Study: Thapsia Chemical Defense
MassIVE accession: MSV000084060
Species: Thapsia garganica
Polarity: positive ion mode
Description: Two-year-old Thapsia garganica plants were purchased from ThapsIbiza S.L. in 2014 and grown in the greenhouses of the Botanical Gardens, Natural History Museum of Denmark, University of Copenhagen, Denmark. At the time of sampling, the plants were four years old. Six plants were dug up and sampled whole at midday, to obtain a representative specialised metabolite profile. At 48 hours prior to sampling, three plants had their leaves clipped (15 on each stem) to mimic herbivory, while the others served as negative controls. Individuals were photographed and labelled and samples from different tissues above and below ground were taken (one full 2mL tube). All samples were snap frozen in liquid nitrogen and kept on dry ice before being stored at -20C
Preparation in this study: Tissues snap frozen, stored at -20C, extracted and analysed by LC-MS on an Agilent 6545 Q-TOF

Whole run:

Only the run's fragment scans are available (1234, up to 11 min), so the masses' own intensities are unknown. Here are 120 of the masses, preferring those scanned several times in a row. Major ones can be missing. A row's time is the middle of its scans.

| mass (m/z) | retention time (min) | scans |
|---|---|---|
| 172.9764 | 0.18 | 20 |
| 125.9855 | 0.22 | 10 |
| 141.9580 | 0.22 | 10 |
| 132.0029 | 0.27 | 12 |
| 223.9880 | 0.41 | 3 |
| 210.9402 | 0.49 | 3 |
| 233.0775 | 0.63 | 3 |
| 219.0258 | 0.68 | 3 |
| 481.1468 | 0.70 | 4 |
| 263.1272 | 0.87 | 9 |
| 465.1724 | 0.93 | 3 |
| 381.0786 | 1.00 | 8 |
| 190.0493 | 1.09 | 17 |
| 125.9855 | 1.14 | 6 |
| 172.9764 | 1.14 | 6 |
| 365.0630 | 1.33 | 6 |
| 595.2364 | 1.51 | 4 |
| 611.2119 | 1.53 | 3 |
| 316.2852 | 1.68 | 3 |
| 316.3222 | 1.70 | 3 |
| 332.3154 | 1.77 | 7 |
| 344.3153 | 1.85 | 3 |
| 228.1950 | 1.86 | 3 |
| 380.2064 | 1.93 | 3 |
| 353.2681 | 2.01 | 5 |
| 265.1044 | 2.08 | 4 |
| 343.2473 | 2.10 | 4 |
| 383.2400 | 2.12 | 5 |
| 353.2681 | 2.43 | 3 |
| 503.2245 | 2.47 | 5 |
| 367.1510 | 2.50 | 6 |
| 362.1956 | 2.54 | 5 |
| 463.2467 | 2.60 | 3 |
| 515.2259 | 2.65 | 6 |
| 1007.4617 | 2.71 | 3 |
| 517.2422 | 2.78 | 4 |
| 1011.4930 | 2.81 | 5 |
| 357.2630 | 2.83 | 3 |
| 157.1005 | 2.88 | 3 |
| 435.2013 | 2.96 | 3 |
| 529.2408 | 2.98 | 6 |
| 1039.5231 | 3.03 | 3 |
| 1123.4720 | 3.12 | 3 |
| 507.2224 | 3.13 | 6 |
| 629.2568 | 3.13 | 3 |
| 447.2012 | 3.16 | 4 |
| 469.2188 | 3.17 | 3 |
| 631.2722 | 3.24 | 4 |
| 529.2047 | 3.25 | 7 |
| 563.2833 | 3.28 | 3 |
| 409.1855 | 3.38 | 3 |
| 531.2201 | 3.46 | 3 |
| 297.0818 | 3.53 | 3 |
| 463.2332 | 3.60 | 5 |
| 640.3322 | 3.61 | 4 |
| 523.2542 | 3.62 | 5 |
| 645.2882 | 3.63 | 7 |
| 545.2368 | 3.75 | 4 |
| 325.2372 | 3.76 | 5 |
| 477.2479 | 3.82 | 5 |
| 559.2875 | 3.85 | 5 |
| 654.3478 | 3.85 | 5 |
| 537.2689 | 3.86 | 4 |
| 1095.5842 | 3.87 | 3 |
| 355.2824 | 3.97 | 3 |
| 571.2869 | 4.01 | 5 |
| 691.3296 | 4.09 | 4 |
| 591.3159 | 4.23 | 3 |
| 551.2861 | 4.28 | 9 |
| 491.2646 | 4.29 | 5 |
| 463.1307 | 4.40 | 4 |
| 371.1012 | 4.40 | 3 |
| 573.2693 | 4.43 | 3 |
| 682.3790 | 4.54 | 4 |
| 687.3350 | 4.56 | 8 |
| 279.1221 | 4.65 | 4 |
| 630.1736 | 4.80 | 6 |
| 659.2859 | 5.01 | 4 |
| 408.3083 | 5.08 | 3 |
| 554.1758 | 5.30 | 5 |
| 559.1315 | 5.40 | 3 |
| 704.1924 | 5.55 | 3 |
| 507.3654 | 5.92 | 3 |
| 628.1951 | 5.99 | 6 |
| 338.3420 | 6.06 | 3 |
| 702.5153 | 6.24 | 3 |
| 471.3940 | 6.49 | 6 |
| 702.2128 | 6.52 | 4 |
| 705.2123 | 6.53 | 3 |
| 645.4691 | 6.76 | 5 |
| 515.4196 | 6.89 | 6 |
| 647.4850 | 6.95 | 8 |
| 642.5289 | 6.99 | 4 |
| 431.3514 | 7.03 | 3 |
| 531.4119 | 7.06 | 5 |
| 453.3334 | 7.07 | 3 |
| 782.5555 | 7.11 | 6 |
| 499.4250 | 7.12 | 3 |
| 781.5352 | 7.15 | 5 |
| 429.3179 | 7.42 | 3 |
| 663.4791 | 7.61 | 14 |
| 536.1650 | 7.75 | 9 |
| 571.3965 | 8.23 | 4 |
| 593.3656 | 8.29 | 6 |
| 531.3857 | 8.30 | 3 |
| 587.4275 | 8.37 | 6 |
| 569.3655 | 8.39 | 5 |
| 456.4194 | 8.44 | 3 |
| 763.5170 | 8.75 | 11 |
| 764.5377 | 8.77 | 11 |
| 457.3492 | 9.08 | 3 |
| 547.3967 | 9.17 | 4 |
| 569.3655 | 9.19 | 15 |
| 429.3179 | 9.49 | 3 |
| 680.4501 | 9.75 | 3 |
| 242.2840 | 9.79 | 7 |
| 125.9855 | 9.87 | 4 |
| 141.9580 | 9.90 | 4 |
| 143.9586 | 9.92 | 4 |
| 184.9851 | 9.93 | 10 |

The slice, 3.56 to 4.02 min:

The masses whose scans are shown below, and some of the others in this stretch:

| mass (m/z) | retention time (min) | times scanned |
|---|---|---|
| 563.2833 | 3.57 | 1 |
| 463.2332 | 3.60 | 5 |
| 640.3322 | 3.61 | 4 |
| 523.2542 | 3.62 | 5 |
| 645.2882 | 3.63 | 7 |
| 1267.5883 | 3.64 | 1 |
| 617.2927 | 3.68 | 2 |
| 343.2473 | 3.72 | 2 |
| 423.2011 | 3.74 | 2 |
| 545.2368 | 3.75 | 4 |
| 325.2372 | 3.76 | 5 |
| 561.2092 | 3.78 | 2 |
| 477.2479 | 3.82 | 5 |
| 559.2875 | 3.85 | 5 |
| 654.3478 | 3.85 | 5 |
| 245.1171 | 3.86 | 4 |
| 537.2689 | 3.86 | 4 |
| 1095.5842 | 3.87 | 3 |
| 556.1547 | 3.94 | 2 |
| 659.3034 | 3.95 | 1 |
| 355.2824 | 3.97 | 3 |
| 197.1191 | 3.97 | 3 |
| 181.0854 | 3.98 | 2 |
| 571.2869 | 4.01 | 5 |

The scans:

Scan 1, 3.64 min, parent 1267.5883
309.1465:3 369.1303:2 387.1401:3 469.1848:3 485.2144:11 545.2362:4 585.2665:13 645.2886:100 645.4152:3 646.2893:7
Ion formula C64H92NaO24+; adduct and structure open. Much of the strong signal is not assigned to this ion.

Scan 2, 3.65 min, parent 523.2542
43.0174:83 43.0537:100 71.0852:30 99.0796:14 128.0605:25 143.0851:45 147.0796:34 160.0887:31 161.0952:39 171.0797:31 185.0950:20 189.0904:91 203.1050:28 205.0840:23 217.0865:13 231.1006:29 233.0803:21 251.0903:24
Ion formula probably C27H39O10+. (p = 0.80).
Peak assignments: m/z 43.0174 C2H3O+ | m/z 43.0537 C3H7+ | m/z 71.0852 C5H11+ | m/z 99.0796 C6H11O+ | m/z 128.0605 C10H8+• | m/z 143.0851 C11H11+ | m/z 147.0796 C10H11O+ | m/z 160.0887 C11H12O+• | m/z 161.0952 C11H13O+ | m/z 171.0797 C12H11O+ | m/z 185.0950 C13H13O+ | m/z 189.0904 C12H13O2+ | m/z 203.1050 C13H15O2+ | m/z 205.0840 C12H13O3+ | m/z 217.0865 C13H13O3+ | m/z 231.1006 C14H15O3+ | m/z 233.0803 C13H13O4+ | m/z 251.0903 C13H15O5+

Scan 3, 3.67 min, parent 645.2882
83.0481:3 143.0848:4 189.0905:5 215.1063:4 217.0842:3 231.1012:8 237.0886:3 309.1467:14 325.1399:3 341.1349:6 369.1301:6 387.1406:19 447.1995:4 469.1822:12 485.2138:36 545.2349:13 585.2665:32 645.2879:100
C32H46NaO12+; most likely C32H46O12 as [M+Na]+. No structure assigned. (p = 0.85). Class: Carboxylic acids and derivatives.
Peak assignments: m/z 83.0481 C5H7O+ | m/z 143.0848 C11H11+ | m/z 189.0905 C12H13O2+ | m/z 215.1063 C14H15O2+ | m/z 231.1012 C14H15O3+ | m/z 325.1399 C18H22NaO4+ | m/z 469.1822 C24H30NaO8+ (loss of C8H16O4) | m/z 645.2879 precursor
Structure candidates for C32H46O12 [M+Na]+, most likely first: thapsigargicin, CC=C(C)C(=O)OC1C(C)=C2C(C1OC(=O)CCCCC)C(C)(OC(C)=O)CC(OC(=O)CCC)C1(O)C2OC(=O)C1(C)O 43% | CC=C(C)C(=O)OC1C(C)=C2C(C1OC(=O)CCCCCCC)C(C)(OC(C)=O)CC(OC(C)=O)C1(O)C2OC(=O)C1(C)O 8% | CC=C(C)C(=O)OC1C(C)=C2C(C1OC(=O)CCCC)C(C)(OC(C)=O)CC(OC(=O)C(C)CC)C1(O)C2OC(=O)C1(C)O 5% | other 44%

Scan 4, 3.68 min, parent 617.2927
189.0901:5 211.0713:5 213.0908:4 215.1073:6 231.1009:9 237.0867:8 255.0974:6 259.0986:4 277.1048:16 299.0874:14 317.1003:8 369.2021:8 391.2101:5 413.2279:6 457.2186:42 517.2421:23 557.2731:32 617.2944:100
C31H46NaO11+; most likely C31H46O11 as [M+Na]+. No structure assigned. (p = 0.97). Class: Carboxylic acids and derivatives.
Peak assignments: m/z 189.0901 C12H13O2+ | m/z 211.0713 C12H12NaO2+ | m/z 213.0908 C14H13O2+ | m/z 215.1073 C14H15O2+ | m/z 231.1009 C14H15O3+ | m/z 237.0867 C14H14NaO2+ | m/z 255.0974 C14H16NaO3+ | m/z 299.0874 C15H16NaO5+ | m/z 617.2944 precursor
Structure candidates for C31H46O11 [M+Na]+, most likely first: CC=C(C)C(=O)OC1C(C)=C2C(C1OC(=O)CCCCC(C)CC)C(C)(OC(C)=O)CC(O)C1(O)C2OC(=O)C1(C)O (in silico) 6% | CCC(C)CCCCC(=O)OC1C(O)C(C)=C2C1C(C)(OC(C)=O)CC(OC(=O)C=C(C)C)C1(O)C2OC(=O)C1(C)O (in silico) 5% | other 89%

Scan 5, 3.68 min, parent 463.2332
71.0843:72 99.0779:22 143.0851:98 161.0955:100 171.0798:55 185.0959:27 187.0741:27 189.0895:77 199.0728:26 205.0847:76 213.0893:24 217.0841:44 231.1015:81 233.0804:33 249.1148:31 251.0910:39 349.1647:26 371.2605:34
Ion formula probably C25H35O8+. This scan alone may not settle the call. (p = 0.81).
Peak assignments: m/z 71.0843 C5H11+ | m/z 143.0851 C11H11+ | m/z 161.0955 C11H13O+ | m/z 171.0798 C12H11O+ | m/z 185.0959 C13H13O+ | m/z 187.0741 C12H11O2+ | m/z 189.0895 C12H13O2+ | m/z 205.0847 C12H13O3+ | m/z 213.0893 C14H13O2+ | m/z 217.0841 C13H13O3+ | m/z 231.1015 C14H15O3+ | m/z 233.0804 C13H13O4+ | m/z 251.0910 C13H15O5+ | m/z 349.1647 C19H25O6+ (loss of C6H10O2)

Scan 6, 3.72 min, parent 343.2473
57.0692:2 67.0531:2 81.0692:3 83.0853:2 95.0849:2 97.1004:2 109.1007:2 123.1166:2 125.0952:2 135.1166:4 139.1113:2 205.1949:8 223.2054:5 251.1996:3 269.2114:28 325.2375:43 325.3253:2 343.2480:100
C19H35O5+; most likely C19H34O5 as [M+H]+. No structure assigned. (p = 0.81).
Peak assignments: m/z 57.0692 C4H9+ | m/z 81.0692 C6H9+ | m/z 83.0853 C6H11+ | m/z 109.1007 C8H13+ | m/z 123.1166 C9H15+ | m/z 135.1166 C10H15+ | m/z 205.1949 C15H25+ (loss of C4H10O5) | m/z 223.2054 C15H27O+ (loss of C4H8O4) | m/z 251.1996 C16H27O2+ (loss of C3H8O3) | m/z 269.2114 C16H29O3+ (loss of C3H6O2) | m/z 325.2375 C19H33O4+ (loss of H2O) | m/z 343.2480 precursor
Structure candidates for C19H34O5 [M+H]+, most likely first: 2-(hydroxymethyl)-1,4-dioxacycloicosane-5,20-dione, O=C1CCCCCCCCCCCCCCC(=O)OC(CO)CO1 15% | 3-hydroxy-1,5-dioxacyclohenicosane-6,21-dione, O=C1CCCCCCCCCCCCCCC(=O)OCC(O)CO1 5% | other 80%

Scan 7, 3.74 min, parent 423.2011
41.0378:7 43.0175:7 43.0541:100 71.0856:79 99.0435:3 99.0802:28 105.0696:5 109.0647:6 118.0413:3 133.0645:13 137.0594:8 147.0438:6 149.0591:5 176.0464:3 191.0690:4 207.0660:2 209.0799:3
Ion formula probably C22H31O8+. This scan alone may not settle the call. (p = 0.79).
Peak assignments: m/z 41.0378 C3H5+ | m/z 43.0175 C2H3O+ | m/z 43.0541 C3H7+ | m/z 71.0856 C5H11+ | m/z 99.0802 C6H11O+ | m/z 105.0696 C8H9+ | m/z 109.0647 C7H9O+ | m/z 133.0645 C9H9O+ | m/z 137.0594 C8H9O2+ | m/z 147.0438 C9H7O2+ | m/z 149.0591 C9H9O2+

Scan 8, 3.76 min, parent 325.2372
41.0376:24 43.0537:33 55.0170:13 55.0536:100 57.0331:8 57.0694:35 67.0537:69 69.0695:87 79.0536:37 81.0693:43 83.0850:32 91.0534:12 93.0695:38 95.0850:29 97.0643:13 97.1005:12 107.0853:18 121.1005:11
Comes out with scan 6, and the two masses fit one molecule, C19H34O5, as [M+H]+ there and [M+H-H2O]+ here. That would make the ion C19H33O4+.
Peak assignments: m/z 41.0376 C3H5+ | m/z 43.0537 C3H7+ | m/z 55.0170 C3H3O+ | m/z 55.0536 C4H7+ | m/z 57.0331 C3H5O+ | m/z 57.0694 C4H9+ | m/z 67.0537 C5H7+ | m/z 69.0695 C5H9+ | m/z 79.0536 C6H7+ | m/z 81.0693 C6H9+ | m/z 83.0850 C6H11+ | m/z 91.0534 C7H7+ | m/z 93.0695 C7H9+ | m/z 95.0850 C7H11+ | m/z 97.0643 C6H9O+ | m/z 97.1005 C7H13+ | m/z 107.0853 C8H11+ | m/z 121.1005 C9H13+

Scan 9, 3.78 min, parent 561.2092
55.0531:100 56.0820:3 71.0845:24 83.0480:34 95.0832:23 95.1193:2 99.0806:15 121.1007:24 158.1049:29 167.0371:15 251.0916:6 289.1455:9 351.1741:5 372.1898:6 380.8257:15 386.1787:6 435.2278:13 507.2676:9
C27H38KO10+; most likely C27H38O10 as [M+K]+. No structure assigned. This scan alone may not settle the call. (p = 0.71).
Peak assignments: m/z 55.0531 C4H7+ | m/z 71.0845 C5H11+ | m/z 83.0480 C5H7O+ | m/z 99.0806 C6H11O+ | m/z 121.1007 C9H13+ | m/z 251.0916 C13H15O5+
Structure candidates for C27H38O10 [M+K]+, most likely first: Neohelmanthicin C, CC=C(C)C(=O)OC(c1cc(OC)c2c(c1)OCO2)C(C)OC(=O)C(C)(O)C(C)OC(=O)CCCCC 31% | other 69%

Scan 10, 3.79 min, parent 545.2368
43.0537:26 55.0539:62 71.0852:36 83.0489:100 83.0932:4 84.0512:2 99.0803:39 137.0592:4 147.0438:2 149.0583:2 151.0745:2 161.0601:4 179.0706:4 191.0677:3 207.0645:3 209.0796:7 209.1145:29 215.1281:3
Elutes with scan 9, and the two masses fit one molecule, C27H38O10, as [M+K]+ there and [M+Na]+ here. Tentatively Neohelmanthicin C, CC=C(C)C(=O)OC(c1cc(OC)c2c(c1)OCO2)C(C)OC(=O)C(C)(O)C(C)OC(=O)CCCCC (C27H38O10, [M+Na]+). (p = 0.58).
Peak assignments: m/z 43.0537 C3H7+ | m/z 55.0539 C4H7+ | m/z 71.0852 C5H11+ | m/z 83.0489 C5H7O+ | m/z 99.0803 C6H11O+ | m/z 209.0796 C11H13O4+ | m/z 209.1145 C10H18NaO3+
Structure candidates for C27H38O10 [M+Na]+, most likely first: Neohelmanthicin C, CC=C(C)C(=O)OC(c1cc(OC)c2c(c1)OCO2)C(C)OC(=O)C(C)(O)C(C)OC(=O)CCCCC 58% | other 42%

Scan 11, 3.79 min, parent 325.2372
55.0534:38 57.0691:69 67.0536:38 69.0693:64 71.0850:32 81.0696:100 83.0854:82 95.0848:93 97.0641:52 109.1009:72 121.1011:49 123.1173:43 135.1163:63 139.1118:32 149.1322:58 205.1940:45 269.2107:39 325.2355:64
Elutes with scan 6, and together they fit one molecule, C19H34O5, as [M+H]+ there and [M+H-H2O]+ here. The ion is then C19H33O4+.
Peak assignments: m/z 55.0534 C4H7+ | m/z 57.0691 C4H9+ | m/z 67.0536 C5H7+ | m/z 69.0693 C5H9+ | m/z 71.0850 C5H11+ | m/z 81.0696 C6H9+ | m/z 83.0854 C6H11+ | m/z 95.0848 C7H11+ | m/z 97.0641 C6H9O+ | m/z 109.1009 C8H13+ | m/z 121.1011 C9H13+ | m/z 123.1173 C9H15+ | m/z 135.1163 C10H15+ (loss of C9H18O4) | m/z 139.1118 C9H15O+ (loss of C10H18O3) | m/z 149.1322 C11H17+ (loss of C8H16O4) | m/z 325.2355 precursor

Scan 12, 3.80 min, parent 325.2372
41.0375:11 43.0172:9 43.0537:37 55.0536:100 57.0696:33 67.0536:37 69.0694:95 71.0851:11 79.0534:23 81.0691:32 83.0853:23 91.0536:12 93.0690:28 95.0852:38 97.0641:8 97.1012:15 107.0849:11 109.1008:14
Appears at about the same time as scan 6, and the two masses fit one molecule, C19H34O5, as [M+H]+ there and [M+H-H2O]+ here. That would make the ion C19H33O4+.
Peak assignments: m/z 43.0537 C3H7+ | m/z 55.0536 C4H7+ | m/z 57.0696 C4H9+ | m/z 67.0536 C5H7+ | m/z 69.0694 C5H9+ | m/z 71.0851 C5H11+ | m/z 79.0534 C6H7+ | m/z 81.0691 C6H9+ | m/z 83.0853 C6H11+ | m/z 91.0536 C7H7+ | m/z 93.0690 C7H9+ | m/z 95.0852 C7H11+ | m/z 97.0641 C6H9O+ | m/z 97.1012 C7H13+ | m/z 107.0849 C8H11+ | m/z 109.1008 C8H13+

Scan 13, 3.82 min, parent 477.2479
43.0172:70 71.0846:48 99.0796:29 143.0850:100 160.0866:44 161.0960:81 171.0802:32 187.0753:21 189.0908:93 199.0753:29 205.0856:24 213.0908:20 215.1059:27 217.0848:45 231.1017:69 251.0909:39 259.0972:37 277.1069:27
Ion formula probably C26H37O8+. Possibly formed in the source. (p = 0.78).
Peak assignments: m/z 43.0172 C2H3O+ | m/z 71.0846 C5H11+ | m/z 99.0796 C6H11O+ | m/z 143.0850 C11H11+ | m/z 160.0866 C11H12O+• | m/z 161.0960 C11H13O+ | m/z 171.0802 C12H11O+ | m/z 187.0753 C12H11O2+ | m/z 189.0908 C12H13O2+ | m/z 199.0753 C13H11O2+ | m/z 205.0856 C12H13O3+ | m/z 213.0908 C14H13O2+ | m/z 215.1059 C14H15O2+ | m/z 217.0848 C13H13O3+ | m/z 231.1017 C14H15O3+ | m/z 251.0909 C13H15O5+ | m/z 259.0972 C15H15O4+ | m/z 277.1069 C15H17O5+

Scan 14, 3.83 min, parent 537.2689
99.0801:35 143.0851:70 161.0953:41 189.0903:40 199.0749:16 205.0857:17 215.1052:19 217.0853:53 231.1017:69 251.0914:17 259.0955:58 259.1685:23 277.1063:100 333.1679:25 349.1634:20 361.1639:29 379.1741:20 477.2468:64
C28H41O10+; most likely C28H40O10 as [M+H]+. No structure assigned. (p = 0.96).
Peak assignments: m/z 99.0801 C6H11O+ | m/z 143.0851 C11H11+ | m/z 161.0953 C11H13O+ | m/z 189.0903 C12H13O2+ | m/z 199.0749 C13H11O2+ | m/z 205.0857 C12H13O3+ | m/z 215.1052 C14H15O2+ | m/z 217.0853 C13H13O3+ | m/z 231.1017 C14H15O3+ | m/z 251.0914 C13H15O5+ | m/z 259.0955 C15H15O4+ | m/z 259.1685 C17H23O2+ | m/z 277.1063 C15H17O5+ | m/z 333.1679 C19H25O5+ | m/z 349.1634 C19H25O6+ (loss of C9H16O4) | m/z 361.1639 C20H25O6+ (loss of C8H16O4) | m/z 379.1741 C20H27O7+ (loss of C8H14O3) | m/z 477.2468 C26H37O8+ (loss of C2H4O2)

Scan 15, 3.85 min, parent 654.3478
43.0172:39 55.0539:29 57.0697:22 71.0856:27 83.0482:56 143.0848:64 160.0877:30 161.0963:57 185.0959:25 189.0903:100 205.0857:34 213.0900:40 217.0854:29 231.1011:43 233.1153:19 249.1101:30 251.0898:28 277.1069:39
Tentatively C=C(C)C(=O)OC1C(C)=C2C(C1OC(=O)CCCCCCC)C(C)(OC(C)=O)CC(OC(=O)CCC)C1(O)C2OC(=O)C1(C)O or a related isomer (C33H48O12, [M+NH4]+). (p = 0.50).
Peak assignments: m/z 43.0172 C2H3O+ | m/z 55.0539 C4H7+ | m/z 57.0697 C4H9+ | m/z 71.0856 C5H11+ | m/z 83.0482 C5H7O+ | m/z 143.0848 C11H11+ | m/z 160.0877 C11H12O+• | m/z 161.0963 C11H13O+ | m/z 185.0959 C13H13O+ | m/z 189.0903 C12H13O2+ | m/z 205.0857 C12H13O3+ | m/z 213.0900 C14H13O2+ | m/z 217.0854 C13H13O3+ | m/z 231.1011 C14H15O3+ | m/z 233.1153 C14H17O3+ | m/z 249.1101 C14H17O4+ | m/z 251.0898 C13H15O5+ | m/z 277.1069 C15H17O5+

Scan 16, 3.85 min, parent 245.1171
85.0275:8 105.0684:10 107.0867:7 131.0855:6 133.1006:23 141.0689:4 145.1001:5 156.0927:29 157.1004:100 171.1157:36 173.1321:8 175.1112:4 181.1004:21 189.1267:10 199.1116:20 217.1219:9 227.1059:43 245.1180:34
Ion formula C15H17O3+; adduct and structure open. (p = 1.00).
Peak assignments: m/z 85.0275 C4H5O2+ (loss of C11H12O) | m/z 105.0684 C8H9+ (loss of C7H8O3) | m/z 131.0855 C10H11+ (loss of C5H6O3) | m/z 133.1006 C10H13+ (loss of C5H4O3) | m/z 141.0689 C11H9+ (loss of C4H8O3) | m/z 145.1001 C11H13+ (loss of C4H4O3) | m/z 156.0927 C12H12+• | m/z 157.1004 C12H13+ (loss of C3H4O3) | m/z 171.1157 C13H15+ (loss of C2H2O3) | m/z 173.1321 C13H17+ (loss of C2O3) | m/z 175.1112 C12H15O+ (loss of C3H2O2) | m/z 181.1004 C14H13+ (loss of CH2O2 + H2O) | m/z 189.1267 C13H17O+ (loss of C2O2) | m/z 199.1116 C14H15O+ (loss of CH2O2) | m/z 217.1219 C14H17O2+ (loss of CO) | m/z 227.1059 C15H15O2+ (loss of H2O) | m/z 245.1180 precursor

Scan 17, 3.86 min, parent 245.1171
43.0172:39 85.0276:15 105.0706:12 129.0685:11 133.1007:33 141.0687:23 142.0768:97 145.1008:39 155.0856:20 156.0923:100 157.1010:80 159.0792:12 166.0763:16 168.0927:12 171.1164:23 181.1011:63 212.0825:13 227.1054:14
Ion formula C15H17O3+; adduct and structure open. (p = 1.00).
Peak assignments: m/z 43.0172 C2H3O+ | m/z 85.0276 C4H5O2+ (loss of C11H12O) | m/z 105.0706 C8H9+ (loss of C7H8O3) | m/z 129.0685 C10H9+ (loss of C5H8O3) | m/z 133.1007 C10H13+ (loss of C5H4O3) | m/z 141.0687 C11H9+ (loss of C4H8O3) | m/z 142.0768 C11H10+• | m/z 145.1008 C11H13+ (loss of C4H4O3) | m/z 155.0856 C12H11+ (loss of C3H6O3) | m/z 156.0923 C12H12+• | m/z 157.1010 C12H13+ (loss of C3H4O3) | m/z 159.0792 C11H11O+ (loss of C4H6O2) | m/z 166.0763 C13H10+• | m/z 168.0927 C13H12+• | m/z 171.1164 C13H15+ (loss of C2H2O3) | m/z 181.1011 C14H13+ (loss of CH2O2 + H2O) | m/z 212.0825 C14H12O2+• | m/z 227.1054 C15H15O2+ (loss of H2O)

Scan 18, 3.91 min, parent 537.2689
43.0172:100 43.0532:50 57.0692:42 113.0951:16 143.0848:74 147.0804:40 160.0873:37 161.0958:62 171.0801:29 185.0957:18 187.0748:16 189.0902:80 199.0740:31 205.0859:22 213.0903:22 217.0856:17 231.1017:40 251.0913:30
Ion formula C28H41O10+; adduct and structure open. (p = 0.93).
Peak assignments: m/z 43.0172 C2H3O+ | m/z 43.0532 C3H7+ | m/z 57.0692 C4H9+ | m/z 113.0951 C7H13O+ | m/z 143.0848 C11H11+ | m/z 147.0804 C10H11O+ | m/z 160.0873 C11H12O+• | m/z 161.0958 C11H13O+ | m/z 171.0801 C12H11O+ | m/z 185.0957 C13H13O+ | m/z 187.0748 C12H11O2+ | m/z 189.0902 C12H13O2+ | m/z 199.0740 C13H11O2+ | m/z 205.0859 C12H13O3+ | m/z 213.0903 C14H13O2+ | m/z 217.0856 C13H13O3+ | m/z 231.1017 C14H15O3+ | m/z 251.0913 C13H15O5+

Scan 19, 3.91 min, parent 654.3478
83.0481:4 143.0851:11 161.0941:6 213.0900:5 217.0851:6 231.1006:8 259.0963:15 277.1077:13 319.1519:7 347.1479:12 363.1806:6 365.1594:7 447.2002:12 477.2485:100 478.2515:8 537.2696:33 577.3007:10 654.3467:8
C33H52NO12+; most likely C33H48O12 as [M+NH4]+. No structure assigned. (p = 0.94). Class: Carboxylic acids and derivatives.
Peak assignments: m/z 83.0481 C5H7O+ | m/z 143.0851 C11H11+ | m/z 213.0900 C14H13O2+ | m/z 217.0851 C13H13O3+ | m/z 231.1006 C14H15O3+ | m/z 259.0963 C15H15O4+ | m/z 277.1077 C15H17O5+ | m/z 319.1519 C18H23O5+ | m/z 347.1479 C19H23O6+ | m/z 363.1806 C20H27O6+ | m/z 365.1594 C19H25O7+ | m/z 447.2002 C24H31O8+ | m/z 477.2485 C26H37O8+ (loss of C7H15NO4) | m/z 537.2696 C28H41O10+ (loss of C5H11NO2) | m/z 577.3007 C31H45O10+ (loss of C2H7NO2) | m/z 654.3467 precursor
Structure candidates for C33H48O12 [M+NH4]+, most likely first: CC=C(C)C(=O)OC1C(C)=C2C(C1OC(=O)CCCCCC)C(C)(OC(C)=O)CC(OC(=O)CCC)C1(O)C2OC(=O)C1(C)O (in silico) 13% | CC=C(C)C(=O)OC1C(C)=C2C(C1OC(=O)CCCCCCC)C(C)(OC(C)=O)CC(OC(=O)CC)C1(O)C2OC(=O)C1(C)O 7% | CC=C(C)C(=O)OC1C(C)=C2C(C1OC(=O)CCCCC)C(C)(OC(C)=O)CC(OC(=O)CCC)C1(O)C2OC2OCOC21C 4% | other 76%

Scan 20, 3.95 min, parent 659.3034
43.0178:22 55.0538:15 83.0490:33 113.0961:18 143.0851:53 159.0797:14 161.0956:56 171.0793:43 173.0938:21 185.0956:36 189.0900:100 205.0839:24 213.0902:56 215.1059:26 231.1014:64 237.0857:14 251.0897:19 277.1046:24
C33H48NaO12+; most likely C33H48O12 as [M+Na]+. No structure assigned. This scan alone may not settle the call. (p = 0.80).
Peak assignments: m/z 43.0178 C2H3O+ | m/z 55.0538 C4H7+ | m/z 83.0490 C5H7O+ | m/z 113.0961 C7H13O+ | m/z 143.0851 C11H11+ | m/z 159.0797 C11H11O+ | m/z 161.0956 C11H13O+ | m/z 171.0793 C12H11O+ | m/z 173.0938 C10H14NaO+ | m/z 185.0956 C13H13O+ | m/z 189.0900 C12H13O2+ | m/z 213.0902 C14H13O2+ | m/z 215.1059 C14H15O2+ | m/z 231.1014 C14H15O3+
Structure candidates for C33H48O12 [M+Na]+, most likely first: CC=C(C)C(=O)OC1C(C)=C2C(C1OC(=O)CCCCCC)C(C)(OC(C)=O)CC(OC(=O)CCC)C1(O)C2OC(=O)C1(C)O (in silico) 8% | CC=C(C)C(=O)OC1C(C)=C2C(C1OC(=O)CCCCCCC)C(C)(OC(C)=O)CC(OC(=O)CC)C1(O)C2OC(=O)C1(C)O 6% | CC=C(C)C(=O)OC1C(C)=C2C(C1OC(=O)CCCCC)C(C)(OC(C)=O)CC(OC(=O)CCC)C1(O)C2OC2OCOC21C 4% | other 82%

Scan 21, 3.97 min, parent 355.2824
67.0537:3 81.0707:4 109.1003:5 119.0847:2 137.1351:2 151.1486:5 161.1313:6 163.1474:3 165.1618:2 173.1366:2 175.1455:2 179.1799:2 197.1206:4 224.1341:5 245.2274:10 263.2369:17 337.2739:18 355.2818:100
Level 3: C21H38O4 | [M+H]+ | MG 18:2 or isomer. Double-bond position and branching are not determined. Belongs to monoacylglycerol.
Peak assignments: m/z 81.0707 C6H9+ | m/z 109.1003 C8H13+ | m/z 119.0847 C9H11+ | m/z 151.1486 C11H19+ | m/z 161.1313 C12H17+ | m/z 163.1474 C12H19+ (loss of C9H20O4) | m/z 179.1799 C13H23+ (loss of C8H16O4) | m/z 245.2274 C18H29+ | m/z 263.2369 C18H31O+ (loss of C3H8O3) | m/z 337.2739 C21H37O3+ (loss of H2O) | m/z 355.2818 precursor

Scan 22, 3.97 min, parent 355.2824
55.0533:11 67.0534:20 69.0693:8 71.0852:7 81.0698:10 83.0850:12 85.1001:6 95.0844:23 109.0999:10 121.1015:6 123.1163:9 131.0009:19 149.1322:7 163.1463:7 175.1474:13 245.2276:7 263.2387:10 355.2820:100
Ion formula probably C21H39O4+. (p = 0.89).
Peak assignments: m/z 55.0533 C4H7+ | m/z 67.0534 C5H7+ | m/z 69.0693 C5H9+ | m/z 71.0852 C5H11+ | m/z 81.0698 C6H9+ | m/z 83.0850 C6H11+ | m/z 85.1001 C6H13+ | m/z 95.0844 C7H11+ | m/z 109.0999 C8H13+ | m/z 121.1015 C9H13+ | m/z 123.1163 C9H15+ | m/z 149.1322 C11H17+ | m/z 175.1474 C13H19+ | m/z 355.2820 precursor

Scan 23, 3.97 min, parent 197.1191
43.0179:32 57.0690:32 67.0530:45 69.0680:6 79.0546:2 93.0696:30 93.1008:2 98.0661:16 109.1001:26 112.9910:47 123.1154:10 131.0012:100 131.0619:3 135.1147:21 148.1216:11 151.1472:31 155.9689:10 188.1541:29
Fragments with one fitting formula: 43.0179 C2H3O+.

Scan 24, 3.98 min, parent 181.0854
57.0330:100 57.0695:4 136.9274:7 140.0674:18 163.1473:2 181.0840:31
C10H13O3+; most likely C10H12O3 as [M+H]+. No structure assigned. (p = 0.71).
Peak assignments: m/z 57.0330 C3H5O+ (loss of C7H8O2) | m/z 181.0840 precursor
Structure candidates for C10H12O3 [M+H]+, most likely first: CCC(=O)c1ccc(O)c(OC)c1 45% | 1-(3-hydroxy-4-methoxyphenyl)propan-1-one, CCC(=O)c1ccc(OC)c(O)c1 5% | other 50%

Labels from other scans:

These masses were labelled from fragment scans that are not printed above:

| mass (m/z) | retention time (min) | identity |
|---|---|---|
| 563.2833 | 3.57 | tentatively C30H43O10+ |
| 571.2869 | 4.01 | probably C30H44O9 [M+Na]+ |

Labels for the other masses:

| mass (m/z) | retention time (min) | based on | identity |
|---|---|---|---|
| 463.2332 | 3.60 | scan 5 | tentatively C25H35O8+ |
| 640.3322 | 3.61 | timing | probably [M+NH4]+ of the molecule that gives 645.2882 (C32H46O12) |
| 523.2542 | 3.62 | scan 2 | tentatively C27H39O10+ |
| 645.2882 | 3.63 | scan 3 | probably C32H46O12 [M+Na]+ |
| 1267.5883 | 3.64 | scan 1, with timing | probably [2M+Na]+ of the molecule that gives 645.2882 (C32H46O12) |
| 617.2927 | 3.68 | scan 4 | probably C31H46O11 [M+Na]+ |
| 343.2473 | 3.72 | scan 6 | probably C19H34O5 [M+H]+ |
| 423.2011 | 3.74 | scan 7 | tentatively C22H31O8+ |
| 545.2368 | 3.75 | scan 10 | tentatively Neohelmanthicin C, C27H38O10 [M+Na]+ |
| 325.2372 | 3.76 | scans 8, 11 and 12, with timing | probably [M+H-H2O]+ of the molecule that gives 343.2473 (C19H34O5) |
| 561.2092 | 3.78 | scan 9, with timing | probably [M+K]+ of the molecule that gives 545.2368 (tentatively Neohelmanthicin C) |
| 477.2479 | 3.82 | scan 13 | tentatively C26H37O8+ |
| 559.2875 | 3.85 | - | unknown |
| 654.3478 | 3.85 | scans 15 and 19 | tentatively C=C(C)C(=O)OC1C(C)=C2C(C1OC(=O)CCCCCCC)C(C)(OC(C)=O)CC(OC(=O)CCC)C1(O)C2OC(=O)C1(C)O or an isomer, C33H48O12 [M+NH4]+ |
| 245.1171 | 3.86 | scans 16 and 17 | C15H17O3+ |
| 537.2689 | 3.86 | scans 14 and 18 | probably C28H40O10 [M+H]+ |
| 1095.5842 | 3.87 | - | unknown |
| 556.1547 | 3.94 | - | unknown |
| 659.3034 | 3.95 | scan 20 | probably C33H48O12 [M+Na]+ |
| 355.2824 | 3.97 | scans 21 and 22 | tentatively MG 18:2 or an isomer, C21H38O4 [M+H]+ |
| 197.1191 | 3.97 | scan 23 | unknown |
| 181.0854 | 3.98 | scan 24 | probably C10H12O3 [M+H]+ |

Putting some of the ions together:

- At 3.63 min, 3 masses probably come from one molecule, C32H46O12: 645.2882 [M+Na]+, 640.3322 [M+NH4]+ and 1267.5883 [2M+Na]+.
- At 3.72 min, 2 masses probably come from one molecule, C19H34O5: 343.2473 [M+H]+ and 325.2372 [M+H-H2O]+.
- At 3.75 min, 2 masses probably come from one molecule, tentatively Neohelmanthicin C (C27H38O10): 545.2368 [M+Na]+ and 561.2092 [M+K]+.